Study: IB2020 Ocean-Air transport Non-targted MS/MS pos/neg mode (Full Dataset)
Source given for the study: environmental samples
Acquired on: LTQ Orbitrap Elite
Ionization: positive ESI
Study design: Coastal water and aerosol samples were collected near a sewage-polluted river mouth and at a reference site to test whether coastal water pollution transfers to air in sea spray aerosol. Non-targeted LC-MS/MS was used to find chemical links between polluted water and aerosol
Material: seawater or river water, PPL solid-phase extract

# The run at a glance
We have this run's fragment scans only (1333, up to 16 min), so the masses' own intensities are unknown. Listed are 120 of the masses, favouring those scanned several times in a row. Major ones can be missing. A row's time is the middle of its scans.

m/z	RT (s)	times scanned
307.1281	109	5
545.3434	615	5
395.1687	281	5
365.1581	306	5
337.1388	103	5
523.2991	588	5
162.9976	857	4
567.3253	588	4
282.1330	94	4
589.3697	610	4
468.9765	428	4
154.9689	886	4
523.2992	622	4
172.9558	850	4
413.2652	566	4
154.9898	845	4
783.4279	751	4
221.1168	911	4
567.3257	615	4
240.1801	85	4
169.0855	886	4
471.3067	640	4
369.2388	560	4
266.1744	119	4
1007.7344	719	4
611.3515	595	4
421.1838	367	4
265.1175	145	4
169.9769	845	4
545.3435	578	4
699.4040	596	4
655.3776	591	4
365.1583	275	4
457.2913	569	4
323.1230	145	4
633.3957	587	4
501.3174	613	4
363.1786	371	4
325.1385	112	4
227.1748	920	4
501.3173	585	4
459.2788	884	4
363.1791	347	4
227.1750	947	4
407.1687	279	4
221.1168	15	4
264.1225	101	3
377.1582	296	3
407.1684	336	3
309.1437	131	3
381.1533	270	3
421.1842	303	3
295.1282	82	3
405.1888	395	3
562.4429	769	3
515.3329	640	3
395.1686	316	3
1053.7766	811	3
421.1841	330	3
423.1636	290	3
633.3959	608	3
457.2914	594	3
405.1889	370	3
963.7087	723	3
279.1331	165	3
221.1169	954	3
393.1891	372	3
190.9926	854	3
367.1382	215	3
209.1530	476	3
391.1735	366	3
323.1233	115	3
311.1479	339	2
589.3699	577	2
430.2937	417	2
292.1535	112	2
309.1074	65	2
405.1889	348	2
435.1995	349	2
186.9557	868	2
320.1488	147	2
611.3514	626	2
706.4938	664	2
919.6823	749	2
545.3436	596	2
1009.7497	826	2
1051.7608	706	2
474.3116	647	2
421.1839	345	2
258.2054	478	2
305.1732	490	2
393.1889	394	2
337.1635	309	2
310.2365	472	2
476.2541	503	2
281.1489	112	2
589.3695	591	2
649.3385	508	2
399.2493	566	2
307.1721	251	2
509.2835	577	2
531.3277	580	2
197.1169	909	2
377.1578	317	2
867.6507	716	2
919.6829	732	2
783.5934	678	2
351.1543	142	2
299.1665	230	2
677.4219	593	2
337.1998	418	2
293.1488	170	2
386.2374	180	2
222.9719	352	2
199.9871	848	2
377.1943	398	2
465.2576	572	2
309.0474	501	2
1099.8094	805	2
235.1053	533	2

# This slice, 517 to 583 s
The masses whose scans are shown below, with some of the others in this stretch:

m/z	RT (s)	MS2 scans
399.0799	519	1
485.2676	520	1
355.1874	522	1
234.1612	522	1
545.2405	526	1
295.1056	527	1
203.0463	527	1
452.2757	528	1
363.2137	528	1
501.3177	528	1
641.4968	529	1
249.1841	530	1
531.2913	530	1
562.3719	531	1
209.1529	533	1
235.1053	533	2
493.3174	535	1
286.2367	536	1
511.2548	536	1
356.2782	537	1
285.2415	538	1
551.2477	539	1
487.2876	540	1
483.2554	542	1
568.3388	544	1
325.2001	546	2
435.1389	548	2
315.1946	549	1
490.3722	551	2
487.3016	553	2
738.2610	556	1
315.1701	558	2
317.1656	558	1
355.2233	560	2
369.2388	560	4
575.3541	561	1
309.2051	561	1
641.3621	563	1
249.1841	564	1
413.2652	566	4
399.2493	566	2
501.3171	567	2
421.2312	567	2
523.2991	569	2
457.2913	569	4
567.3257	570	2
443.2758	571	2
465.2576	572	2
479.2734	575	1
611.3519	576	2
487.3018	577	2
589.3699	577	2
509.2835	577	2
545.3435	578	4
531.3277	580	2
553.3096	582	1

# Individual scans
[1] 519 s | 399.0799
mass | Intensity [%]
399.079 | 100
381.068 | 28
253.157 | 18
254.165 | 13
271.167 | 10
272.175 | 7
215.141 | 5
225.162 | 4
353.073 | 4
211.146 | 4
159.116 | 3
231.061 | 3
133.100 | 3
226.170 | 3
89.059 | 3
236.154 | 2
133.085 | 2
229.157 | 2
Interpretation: Precursor loses H2O to 381.068, CH2O2 to 353.073. By mass alone: 159.116 C12H15+, 133.100 C10H13+, 133.085 C6H13O3+, 89.059 C4H9O2+.

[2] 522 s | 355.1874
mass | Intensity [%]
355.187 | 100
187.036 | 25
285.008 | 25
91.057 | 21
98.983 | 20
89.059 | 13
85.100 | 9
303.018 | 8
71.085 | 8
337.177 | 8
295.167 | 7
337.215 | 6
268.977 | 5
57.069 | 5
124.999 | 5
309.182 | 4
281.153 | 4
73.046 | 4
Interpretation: Ion C20H28NaO4+, likely [M+Na]+ of C20H28O4; structure open. Another ion of the same compound would help confirm this. (p = 0.76).
Peak assignments: m/z 355.187 C20H28NaO4+ (precursor); m/z 295.167 C20H23O2+; m/z 281.153 C19H21O2+; m/z 187.036 C9H8NaO3+; m/z 85.100 C6H13+; m/z 71.085 C5H11+; m/z 57.069 C4H9+

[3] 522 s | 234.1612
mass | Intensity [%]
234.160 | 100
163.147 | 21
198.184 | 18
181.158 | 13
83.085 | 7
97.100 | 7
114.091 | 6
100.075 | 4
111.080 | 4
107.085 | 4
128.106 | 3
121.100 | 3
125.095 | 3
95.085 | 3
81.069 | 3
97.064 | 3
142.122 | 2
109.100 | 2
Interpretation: Tentative composition C12H25ClNO+. (p = 0.79).
Peak assignments: m/z 234.160 C12H25ClNO+ (precursor); m/z 198.184 C12H24NO+; m/z 142.122 C8H16NO+; m/z 128.106 C7H14NO+; m/z 125.095 C8H13O+; m/z 121.100 C9H13+; m/z 114.091 C6H12NO+; m/z 111.080 C7H11O+; m/z 109.100 C8H13+; m/z 107.085 C8H11+; m/z 100.075 C5H10NO+; m/z 97.100 C7H13+; m/z 97.064 C6H9O+; m/z 95.085 C7H11+; m/z 83.085 C6H11+; m/z 81.069 C6H9+

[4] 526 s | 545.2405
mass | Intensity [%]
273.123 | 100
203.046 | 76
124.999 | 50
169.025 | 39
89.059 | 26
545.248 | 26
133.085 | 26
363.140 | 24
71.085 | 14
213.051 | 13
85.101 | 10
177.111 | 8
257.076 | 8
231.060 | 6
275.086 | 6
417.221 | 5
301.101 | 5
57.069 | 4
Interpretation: The ion at 273.123 would be the monomer if this is a proton-bound dimer. By mass alone: 133.085 C6H13O3+, 89.059 C4H9O2+, 85.101 C6H13+, 71.085 C5H11+.

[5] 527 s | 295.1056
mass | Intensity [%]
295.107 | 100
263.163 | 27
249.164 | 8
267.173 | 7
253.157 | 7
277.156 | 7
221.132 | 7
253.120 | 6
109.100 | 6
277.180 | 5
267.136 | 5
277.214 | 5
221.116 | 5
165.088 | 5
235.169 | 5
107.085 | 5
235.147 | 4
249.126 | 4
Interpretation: By mass alone: 109.100 C8H13+, 107.085 C8H11+.

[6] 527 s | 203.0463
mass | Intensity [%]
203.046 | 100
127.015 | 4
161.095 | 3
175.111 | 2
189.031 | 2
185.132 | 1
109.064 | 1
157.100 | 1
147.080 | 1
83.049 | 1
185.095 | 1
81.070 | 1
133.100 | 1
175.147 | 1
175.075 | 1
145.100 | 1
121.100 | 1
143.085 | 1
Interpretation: Tentative composition C8H12O4P+.

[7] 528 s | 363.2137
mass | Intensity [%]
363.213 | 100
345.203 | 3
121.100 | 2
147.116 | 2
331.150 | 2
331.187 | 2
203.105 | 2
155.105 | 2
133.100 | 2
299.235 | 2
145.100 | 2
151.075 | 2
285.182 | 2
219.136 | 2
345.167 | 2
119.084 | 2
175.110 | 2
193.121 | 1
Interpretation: Tentative composition C19H32NaO5+. This scan alone may not settle the call. (p = 0.87).
Peak assignments: m/z 363.213 C19H32NaO5+ (precursor); m/z 331.187 C18H28NaO4+; m/z 285.182 C19H25O2+; m/z 219.136 C14H19O2+; m/z 193.121 C12H17O2+; m/z 175.110 C12H15O+; m/z 155.105 C9H15O2+; m/z 151.075 C9H11O2+; m/z 147.116 C11H15+; m/z 145.100 C11H13+; m/z 133.100 C10H13+; m/z 121.100 C9H13+; m/z 119.084 C9H11+

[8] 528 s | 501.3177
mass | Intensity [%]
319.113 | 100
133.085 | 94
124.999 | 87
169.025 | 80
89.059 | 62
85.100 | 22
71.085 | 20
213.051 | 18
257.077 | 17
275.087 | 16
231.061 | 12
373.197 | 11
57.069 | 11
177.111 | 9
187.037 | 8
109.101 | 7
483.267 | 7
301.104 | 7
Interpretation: [M+H]+ of C23H49O9P; a weak lead is CCCCCCCCCCCCCOCCOCCOCCOCCOCCOP(=O)(O)O or something close to it. (p = 0.50). Class: Organic phosphoric acids and derivatives.
Peak assignments: m/z 373.197 C15H34O8P+; m/z 319.113 C10H24O9P+; m/z 275.087 C8H20O8P+; m/z 257.077 C8H18O7P+; m/z 231.061 C6H16O7P+; m/z 213.051 C6H14O6P+; m/z 177.111 C8H17O4+; m/z 169.025 C4H10O5P+; m/z 133.085 C6H13O3+; m/z 124.999 C2H6O4P+; m/z 109.101 C8H13+; m/z 89.059 C4H9O2+; m/z 85.100 C6H13+; m/z 71.085 C5H11+; m/z 57.069 C4H9+
Possible structures for C23H49O9P [M+H]+ (probability): CCCCCCCCCCCCCOCCOCCOCCOCCOCCOP(=O)(O)O (0.21); something else (0.79)

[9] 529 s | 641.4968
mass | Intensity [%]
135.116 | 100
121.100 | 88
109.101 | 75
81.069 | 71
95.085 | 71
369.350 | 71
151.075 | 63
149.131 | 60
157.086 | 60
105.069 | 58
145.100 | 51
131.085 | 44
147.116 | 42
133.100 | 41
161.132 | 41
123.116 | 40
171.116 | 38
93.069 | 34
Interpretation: Ion C37H69O8+, likely [M+H]+ of C37H68O8; structure open. (p = 0.87).
Peak assignments: m/z 171.116 C13H15+; m/z 161.132 C12H17+; m/z 157.086 C8H13O3+; m/z 151.075 C9H11O2+; m/z 149.131 C11H17+; m/z 147.116 C11H15+; m/z 145.100 C11H13+; m/z 135.116 C10H15+; m/z 133.100 C10H13+; m/z 131.085 C10H11+; m/z 123.116 C9H15+; m/z 121.100 C9H13+; m/z 109.101 C8H13+; m/z 105.069 C8H9+; m/z 95.085 C7H11+; m/z 93.069 C7H9+; m/z 81.069 C6H9+

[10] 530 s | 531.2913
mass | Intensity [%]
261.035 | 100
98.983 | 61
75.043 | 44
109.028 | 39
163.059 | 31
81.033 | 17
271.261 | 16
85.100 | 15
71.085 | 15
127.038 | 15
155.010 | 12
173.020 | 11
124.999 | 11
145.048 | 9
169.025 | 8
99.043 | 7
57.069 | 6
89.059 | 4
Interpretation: Likely the lipid LPI O-14:0 (C23H47O11P, [M+H]+). (p = 0.74).
Peak assignments: m/z 271.261 C17H35O2+; m/z 261.035 C6H14O9P+; m/z 173.020 C3H10O6P+; m/z 169.025 C4H10O5P+; m/z 163.059 C6H11O5+; m/z 155.010 C3H8O5P+; m/z 145.048 C6H9O4+; m/z 127.038 C6H7O3+; m/z 124.999 C2H6O4P+; m/z 109.028 C6H5O2+; m/z 99.043 C5H7O2+; m/z 98.983 H4O4P+; m/z 89.059 C4H9O2+; m/z 85.100 C6H13+; m/z 81.033 C5H5O+; m/z 75.043 C3H7O2+; m/z 71.085 C5H11+; m/z 57.069 C4H9+

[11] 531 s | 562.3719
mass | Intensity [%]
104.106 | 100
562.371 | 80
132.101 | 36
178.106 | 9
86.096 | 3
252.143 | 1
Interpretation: Tentative composition C32H52NO7+. (p = 0.85).
Peak assignments: m/z 562.371 C32H52NO7+ (precursor); m/z 178.106 C7H16NO4+; m/z 132.101 C6H14NO2+; m/z 104.106 C5H14NO+

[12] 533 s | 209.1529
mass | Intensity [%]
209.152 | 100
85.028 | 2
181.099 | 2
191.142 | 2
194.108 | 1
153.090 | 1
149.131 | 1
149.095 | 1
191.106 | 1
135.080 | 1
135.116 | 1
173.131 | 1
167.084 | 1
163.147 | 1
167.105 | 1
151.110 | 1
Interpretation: Ion C13H21O2+, likely [M+H]+ of C13H20O2; structure open. (p = 0.86).
Peak assignments: m/z 209.152 C13H21O2+ (precursor); m/z 191.142 C13H19O+; m/z 173.131 C13H17+; m/z 167.105 C10H15O2+; m/z 163.147 C12H19+; m/z 153.090 C9H13O2+; m/z 151.110 C10H15O+; m/z 149.131 C11H17+; m/z 149.095 C10H13O+; m/z 135.116 C10H15+; m/z 135.080 C9H11O+; m/z 85.028 C4H5O2+

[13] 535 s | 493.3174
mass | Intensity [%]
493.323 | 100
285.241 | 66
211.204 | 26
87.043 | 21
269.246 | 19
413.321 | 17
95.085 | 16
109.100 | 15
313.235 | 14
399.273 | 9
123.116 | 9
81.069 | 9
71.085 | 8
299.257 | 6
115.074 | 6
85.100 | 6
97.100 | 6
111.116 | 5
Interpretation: Ranked ion formulas (unconfirmed): C25H49O7S+ 0.76; C27H46N2O4P+ 0.24. The first would be C25H48O7S as [M+H]+. Assuming C25H49O7S+: peaks explained: 399.273 C22H39O6+, 313.235 C18H33O4+, 299.257 C18H35O3+, 285.241 C17H33O3+, 269.246 C17H33O2+, 211.204 C14H27O+, 123.116 C9H15+, 115.074 C6H11O2+, 111.116 C8H15+, 109.100 C8H13+, 97.100 C7H13+, 95.085 C7H11+, 87.043 C4H7O2+, 85.100 C6H13+, 81.069 C6H9+, 71.085 C5H11+.

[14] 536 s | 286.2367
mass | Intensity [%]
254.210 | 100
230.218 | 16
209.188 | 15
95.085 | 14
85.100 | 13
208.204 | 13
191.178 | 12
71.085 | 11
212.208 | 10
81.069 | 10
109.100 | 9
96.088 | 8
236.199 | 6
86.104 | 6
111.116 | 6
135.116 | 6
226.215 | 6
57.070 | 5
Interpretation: Precursor loses CH4O to 254.210. Ranked ion formulas (unconfirmed): C16H32NO3+ 0.77. The first would be C16H31NO3 as [M+H]+. Assuming C16H32NO3+: assigned ions: 254.210 C15H28NO2+, 236.199 C15H26NO+, 226.215 C14H28NO+, 209.188 C14H25O+, 208.204 C14H26N+, 191.178 C14H23+, 135.116 C10H15+, 111.116 C8H15+, 109.100 C8H13+, 95.085 C7H11+, 85.100 C6H13+, 81.069 C6H9+, 71.085 C5H11+, 57.070 C4H9+.

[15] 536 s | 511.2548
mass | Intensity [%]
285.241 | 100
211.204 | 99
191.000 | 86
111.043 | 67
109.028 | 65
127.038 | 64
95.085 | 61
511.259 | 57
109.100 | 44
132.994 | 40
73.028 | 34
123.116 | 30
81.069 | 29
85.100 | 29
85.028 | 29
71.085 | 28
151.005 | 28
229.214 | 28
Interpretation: By mass alone: 127.038 C6H7O3+, 123.116 C9H15+, 111.043 C6H7O2+, 109.100 C8H13+, 109.028 C6H5O2+, 95.085 C7H11+, 85.100 C6H13+, 85.028 C4H5O2+, 81.069 C6H9+, 73.028 C3H5O2+, 71.085 C5H11+.

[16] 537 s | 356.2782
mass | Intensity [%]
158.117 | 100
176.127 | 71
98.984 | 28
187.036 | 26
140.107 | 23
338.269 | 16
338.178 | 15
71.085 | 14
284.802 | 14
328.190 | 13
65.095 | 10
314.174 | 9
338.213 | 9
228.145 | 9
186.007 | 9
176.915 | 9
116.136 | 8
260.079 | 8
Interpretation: Ion C20H38NO4+, likely [M+H]+ of C20H37NO4; structure open. (p = 0.72).
Peak assignments: m/z 176.127 C8H18NO3+; m/z 158.117 C8H16NO2+; m/z 140.107 C8H14NO+; m/z 71.085 C5H11+

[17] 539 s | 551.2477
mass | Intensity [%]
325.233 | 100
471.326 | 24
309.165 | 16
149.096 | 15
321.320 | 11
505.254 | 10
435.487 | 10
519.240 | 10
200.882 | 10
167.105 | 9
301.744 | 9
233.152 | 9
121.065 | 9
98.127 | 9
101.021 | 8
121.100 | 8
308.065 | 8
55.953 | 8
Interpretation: Tentatively the lipid SQMG 14:0 (C23H44O11S, [M+Na]+). This scan alone may not settle the call. (p = 0.66).
Peak assignments: m/z 325.233 C17H34NaO4+; m/z 309.165 C15H26NaO5+; m/z 233.152 C15H21O2+; m/z 167.105 C10H15O2+; m/z 149.096 C10H13O+; m/z 121.100 C9H13+; m/z 121.065 C8H9O+; m/z 101.021 C2H6NaO3+

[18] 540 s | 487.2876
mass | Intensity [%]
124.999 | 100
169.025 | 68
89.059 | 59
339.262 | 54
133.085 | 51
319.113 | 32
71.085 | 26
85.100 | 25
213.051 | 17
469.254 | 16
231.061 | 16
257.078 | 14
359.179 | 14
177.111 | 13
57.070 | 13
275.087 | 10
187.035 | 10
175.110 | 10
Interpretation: By mass alone: 133.085 C6H13O3+, 89.059 C4H9O2+, 85.100 C6H13+, 71.085 C5H11+, 57.070 C4H9+.

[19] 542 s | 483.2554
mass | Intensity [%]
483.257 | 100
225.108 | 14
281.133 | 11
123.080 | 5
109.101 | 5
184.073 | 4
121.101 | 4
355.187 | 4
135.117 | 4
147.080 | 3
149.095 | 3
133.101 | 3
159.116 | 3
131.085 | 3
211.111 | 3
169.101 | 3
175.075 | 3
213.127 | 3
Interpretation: By mass alone: 149.095 C10H13O+, 133.101 C10H13+, 131.085 C10H11+, 123.080 C8H11O+, 121.101 C9H13+, 109.101 C8H13+.

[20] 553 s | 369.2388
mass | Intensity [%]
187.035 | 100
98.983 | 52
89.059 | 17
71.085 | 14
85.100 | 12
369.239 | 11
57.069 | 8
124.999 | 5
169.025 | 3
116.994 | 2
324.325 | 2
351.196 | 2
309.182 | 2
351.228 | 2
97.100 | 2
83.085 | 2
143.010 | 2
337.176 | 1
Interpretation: Ion C17H38O6P+, likely [M+H]+ of C17H37O6P; structure open. (p = 0.93). Class: Organic phosphoric acids and derivatives.
Peak assignments: m/z 369.239 C17H38O6P+ (precursor); m/z 187.035 C4H12O6P+; m/z 124.999 C2H6O4P+; m/z 98.983 H4O4P+; m/z 89.059 C4H9O2+; m/z 85.100 C6H13+; m/z 71.085 C5H11+; m/z 57.069 C4H9+
Possible structures for C17H37O6P [M+H]+ (probability): 2-(2-tridecoxyethoxy)ethyl dihydrogen phosphate, CCCCCCCCCCCCCOCCOCCOP(=O)(O)O (0.23); 2-[2-(11-methyldodecoxy)ethoxy]ethyl dihydrogen phosphate, CC(C)CCCCCCCCCCOCCOCCOP(=O)(O)O (0.13); something else (0.64)

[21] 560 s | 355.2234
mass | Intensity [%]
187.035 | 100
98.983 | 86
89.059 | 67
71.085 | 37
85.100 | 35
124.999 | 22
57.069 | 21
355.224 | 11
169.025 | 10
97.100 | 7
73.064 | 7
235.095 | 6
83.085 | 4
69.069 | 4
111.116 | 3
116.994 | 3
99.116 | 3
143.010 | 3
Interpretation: Ion C16H36O6P+, likely [M+H]+ of C16H35O6P; structure open. (p = 0.99). Class: Organic phosphoric acids and derivatives.
Peak assignments: m/z 355.224 C16H36O6P+ (precursor); m/z 187.035 C4H12O6P+; m/z 169.025 C4H10O5P+; m/z 124.999 C2H6O4P+; m/z 98.983 H4O4P+; m/z 97.100 C7H13+; m/z 89.059 C4H9O2+; m/z 85.100 C6H13+; m/z 83.085 C6H11+; m/z 73.064 C4H9O+; m/z 71.085 C5H11+; m/z 57.069 C4H9+
Possible structures for C16H35O6P [M+H]+ (probability): 2-(2-dodecoxyethoxy)ethyl dihydrogen phosphate, CCCCCCCCCCCCOCCOCCOP(=O)(O)O (0.46); something else (0.54)

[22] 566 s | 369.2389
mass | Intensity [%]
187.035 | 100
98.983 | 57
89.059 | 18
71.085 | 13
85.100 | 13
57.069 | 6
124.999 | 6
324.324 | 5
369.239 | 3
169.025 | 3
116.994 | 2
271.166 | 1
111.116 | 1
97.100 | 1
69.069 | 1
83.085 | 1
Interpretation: Ion C17H38O6P+, likely [M+H]+ of C17H37O6P; structure open. (p = 0.93). Class: Organic phosphoric acids and derivatives.
Peak assignments: m/z 369.239 C17H38O6P+ (precursor); m/z 187.035 C4H12O6P+; m/z 124.999 C2H6O4P+; m/z 98.983 H4O4P+; m/z 89.059 C4H9O2+; m/z 85.100 C6H13+; m/z 71.085 C5H11+; m/z 57.069 C4H9+
Possible structures for C17H37O6P [M+H]+ (probability): 2-(2-tridecoxyethoxy)ethyl dihydrogen phosphate, CCCCCCCCCCCCCOCCOCCOP(=O)(O)O (0.23); 2-[2-(11-methyldodecoxy)ethoxy]ethyl dihydrogen phosphate, CC(C)CCCCCCCCCCOCCOCCOP(=O)(O)O (0.13); something else (0.64)

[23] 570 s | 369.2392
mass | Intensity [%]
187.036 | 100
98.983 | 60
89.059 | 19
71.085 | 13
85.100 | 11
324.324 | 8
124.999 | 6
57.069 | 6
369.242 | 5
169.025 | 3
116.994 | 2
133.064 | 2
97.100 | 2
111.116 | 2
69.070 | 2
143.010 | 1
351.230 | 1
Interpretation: Ion C17H38O6P+, likely [M+H]+ of C17H37O6P; structure open. (p = 0.93). Class: Organic phosphoric acids and derivatives.
Peak assignments: m/z 369.242 C17H38O6P+ (precursor); m/z 187.036 C4H12O6P+; m/z 124.999 C2H6O4P+; m/z 98.983 H4O4P+; m/z 89.059 C4H9O2+; m/z 85.100 C6H13+; m/z 71.085 C5H11+; m/z 57.069 C4H9+
Possible structures for C17H37O6P [M+H]+ (probability): 2-(2-tridecoxyethoxy)ethyl dihydrogen phosphate, CCCCCCCCCCCCCOCCOCCOP(=O)(O)O (0.23); 2-[2-(11-methyldodecoxy)ethoxy]ethyl dihydrogen phosphate, CC(C)CCCCCCCCCCOCCOCCOP(=O)(O)O (0.13); something else (0.64)

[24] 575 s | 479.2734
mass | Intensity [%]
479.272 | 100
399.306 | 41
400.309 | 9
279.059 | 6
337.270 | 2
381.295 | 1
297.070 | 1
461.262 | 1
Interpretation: Ion C21H45NaO8P+, likely [M+Na]+ of C21H45O8P; structure open. (p = 0.94). Class: Organic phosphoric acids and derivatives.
Peak assignments: m/z 479.272 C21H45NaO8P+ (precursor); m/z 399.306 C21H44NaO5+; m/z 337.270 C19H38NaO3+; m/z 279.059 C8H17NaO7P+
Possible structures for C21H45O8P [M+Na]+ (probability): CCCCCCCCCCCCCOCCOCCOCCOCCOP(=O)(O)O (0.45); CC(C)CCCCCCCCCCOCCOCCOCCOCCOP(=O)(O)O (in silico) (0.06); something else (0.49)

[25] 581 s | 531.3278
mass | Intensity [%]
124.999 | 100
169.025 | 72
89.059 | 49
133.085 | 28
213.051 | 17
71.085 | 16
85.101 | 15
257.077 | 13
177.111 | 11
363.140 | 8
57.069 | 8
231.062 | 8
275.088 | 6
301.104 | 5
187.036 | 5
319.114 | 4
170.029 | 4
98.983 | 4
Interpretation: Ion C24H52O10P+, likely [M+H]+ of C24H51O10P; structure open. (p = 0.97). Class: Organic phosphoric acids and derivatives.
Peak assignments: m/z 363.140 C12H28O10P+; m/z 319.114 C10H24O9P+; m/z 301.104 C10H22O8P+; m/z 275.088 C8H20O8P+; m/z 257.077 C8H18O7P+; m/z 231.062 C6H16O7P+; m/z 213.051 C6H14O6P+; m/z 187.036 C4H12O6P+; m/z 177.111 C8H17O4+; m/z 169.025 C4H10O5P+; m/z 133.085 C6H13O3+; m/z 124.999 C2H6O4P+; m/z 89.059 C4H9O2+; m/z 85.101 C6H13+; m/z 71.085 C5H11+; m/z 57.069 C4H9+
Possible structures for C24H51O10P [M+H]+ (probability): CCCCCCCCCCCCOCCOCCOCCOCCOCCOCCOP(=O)(O)O (in silico) (0.21); something else (0.79)

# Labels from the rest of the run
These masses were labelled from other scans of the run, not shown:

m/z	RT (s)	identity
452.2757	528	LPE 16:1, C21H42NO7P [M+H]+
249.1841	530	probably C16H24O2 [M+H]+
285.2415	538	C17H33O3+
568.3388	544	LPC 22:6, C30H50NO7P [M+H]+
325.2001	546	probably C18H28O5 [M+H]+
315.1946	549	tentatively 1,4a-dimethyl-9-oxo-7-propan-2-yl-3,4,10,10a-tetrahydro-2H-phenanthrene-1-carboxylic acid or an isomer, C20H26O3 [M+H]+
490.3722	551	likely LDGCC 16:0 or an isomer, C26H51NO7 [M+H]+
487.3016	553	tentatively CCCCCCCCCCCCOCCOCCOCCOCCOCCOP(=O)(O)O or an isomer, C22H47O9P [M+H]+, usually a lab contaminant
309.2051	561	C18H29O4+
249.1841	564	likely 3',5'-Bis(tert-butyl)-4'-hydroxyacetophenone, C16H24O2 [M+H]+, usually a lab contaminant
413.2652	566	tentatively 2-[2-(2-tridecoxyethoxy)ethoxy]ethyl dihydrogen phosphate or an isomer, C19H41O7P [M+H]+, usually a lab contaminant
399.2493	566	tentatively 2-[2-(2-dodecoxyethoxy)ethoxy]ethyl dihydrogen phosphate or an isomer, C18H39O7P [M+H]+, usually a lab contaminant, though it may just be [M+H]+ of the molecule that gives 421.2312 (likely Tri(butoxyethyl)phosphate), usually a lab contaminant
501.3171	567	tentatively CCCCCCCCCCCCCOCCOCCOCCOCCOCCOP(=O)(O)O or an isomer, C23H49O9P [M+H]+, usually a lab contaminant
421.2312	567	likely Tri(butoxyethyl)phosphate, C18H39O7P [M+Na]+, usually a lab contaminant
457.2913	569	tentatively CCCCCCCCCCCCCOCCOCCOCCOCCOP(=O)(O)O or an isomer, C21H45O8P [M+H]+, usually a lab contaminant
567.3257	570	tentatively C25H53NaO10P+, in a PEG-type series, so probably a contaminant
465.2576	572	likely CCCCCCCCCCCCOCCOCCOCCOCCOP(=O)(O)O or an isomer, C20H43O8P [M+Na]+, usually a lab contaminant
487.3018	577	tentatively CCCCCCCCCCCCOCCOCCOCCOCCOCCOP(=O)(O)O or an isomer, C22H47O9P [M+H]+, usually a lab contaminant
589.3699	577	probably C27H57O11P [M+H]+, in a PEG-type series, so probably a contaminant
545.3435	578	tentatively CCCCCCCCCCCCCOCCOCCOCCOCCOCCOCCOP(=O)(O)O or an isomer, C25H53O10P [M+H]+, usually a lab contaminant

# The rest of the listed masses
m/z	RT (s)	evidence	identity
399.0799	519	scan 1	unknown
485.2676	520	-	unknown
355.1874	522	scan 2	probably C20H28O4 [M+Na]+
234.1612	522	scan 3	tentatively C12H25ClNO+
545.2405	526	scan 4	unknown
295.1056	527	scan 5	unknown
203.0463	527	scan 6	tentatively C8H12O4P+
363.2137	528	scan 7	tentatively C19H32NaO5+
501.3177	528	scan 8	tentatively CCCCCCCCCCCCCOCCOCCOCCOCCOCCOP(=O)(O)O or an isomer, C23H49O9P [M+H]+, usually a lab contaminant
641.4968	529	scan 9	probably C37H68O8 [M+H]+
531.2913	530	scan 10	likely LPI O-14:0, C23H47O11P [M+H]+
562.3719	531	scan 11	tentatively C32H52NO7+
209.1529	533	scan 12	probably C13H20O2 [M+H]+
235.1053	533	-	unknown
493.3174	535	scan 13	unknown
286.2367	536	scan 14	unknown
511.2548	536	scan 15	unknown
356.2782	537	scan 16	probably C20H37NO4 [M+H]+
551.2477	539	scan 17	tentatively SQMG 14:0, C23H44O11S [M+Na]+
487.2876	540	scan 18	unknown
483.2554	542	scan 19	unknown
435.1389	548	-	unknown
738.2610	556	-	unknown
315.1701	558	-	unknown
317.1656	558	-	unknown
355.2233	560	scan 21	probably C16H35O6P [M+H]+, in a PEG-type series, so probably a contaminant
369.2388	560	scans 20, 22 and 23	probably C17H37O6P [M+H]+, in a PEG-type series, so probably a contaminant
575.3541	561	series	probably a PEG-type polymer or detergent, one of a series with steps of C2H4O
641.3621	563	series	probably a PEG-type polymer or detergent, one of a series with steps of C2H4O
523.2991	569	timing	probably [M+Na]+ of the molecule that gives 501.3171 (tentatively CCCCCCCCCCCCCOCCOCCOCCOCCOCCOP(=O)(O)O or an isomer), usually a lab contaminant
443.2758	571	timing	probably [M+H]+ of the molecule that gives 465.2576 (likely CCCCCCCCCCCCOCCOCCOCCOCCOP(=O)(O)O or an isomer), usually a lab contaminant
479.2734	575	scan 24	probably C21H45O8P [M+Na]+, in a PEG-type series, so probably a contaminant
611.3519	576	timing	probably [M+Na]+ of the molecule that gives 589.3699 (C27H57O11P), in a PEG-type series, so probably a contaminant
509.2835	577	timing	probably [M+Na]+ of the molecule that gives 487.3018 (tentatively CCCCCCCCCCCCOCCOCCOCCOCCOCCOP(=O)(O)O or an isomer), usually a lab contaminant
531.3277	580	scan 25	probably C24H51O10P [M+H]+, in a PEG-type series, so probably a contaminant
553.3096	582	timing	probably [M+Na]+ of the molecule that gives 531.3277 (C24H51O10P), in a PEG-type series, so probably a contaminant

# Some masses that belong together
- At 567 s, 2 masses probably come from one molecule, tentatively CCCCCCCCCCCCCOCCOCCOCCOCCOCCOP(=O)(O)O or an isomer (C23H49O9P), usually a lab contaminant: 501.3171 [M+H]+ and 523.2991 [M+Na]+.
- At 572 s, 2 masses probably come from one molecule, likely CCCCCCCCCCCCOCCOCCOCCOCCOP(=O)(O)O or an isomer (C20H43O8P), usually a lab contaminant: 465.2576 [M+Na]+ and 443.2758 [M+H]+.
- At 577 s, 2 masses probably come from one molecule, tentatively CCCCCCCCCCCCOCCOCCOCCOCCOCCOP(=O)(O)O or an isomer (C22H47O9P), usually a lab contaminant: 487.3018 [M+H]+ and 509.2835 [M+Na]+.
- At 577 s, 2 masses probably come from one molecule, C27H57O11P, in a PEG-type series, so probably a contaminant: 589.3699 [M+H]+ and 611.3519 [M+Na]+.
- At 580 s, 2 masses probably come from one molecule, C24H51O10P, in a PEG-type series, so probably a contaminant: 531.3277 [M+H]+ and 553.3096 [M+Na]+.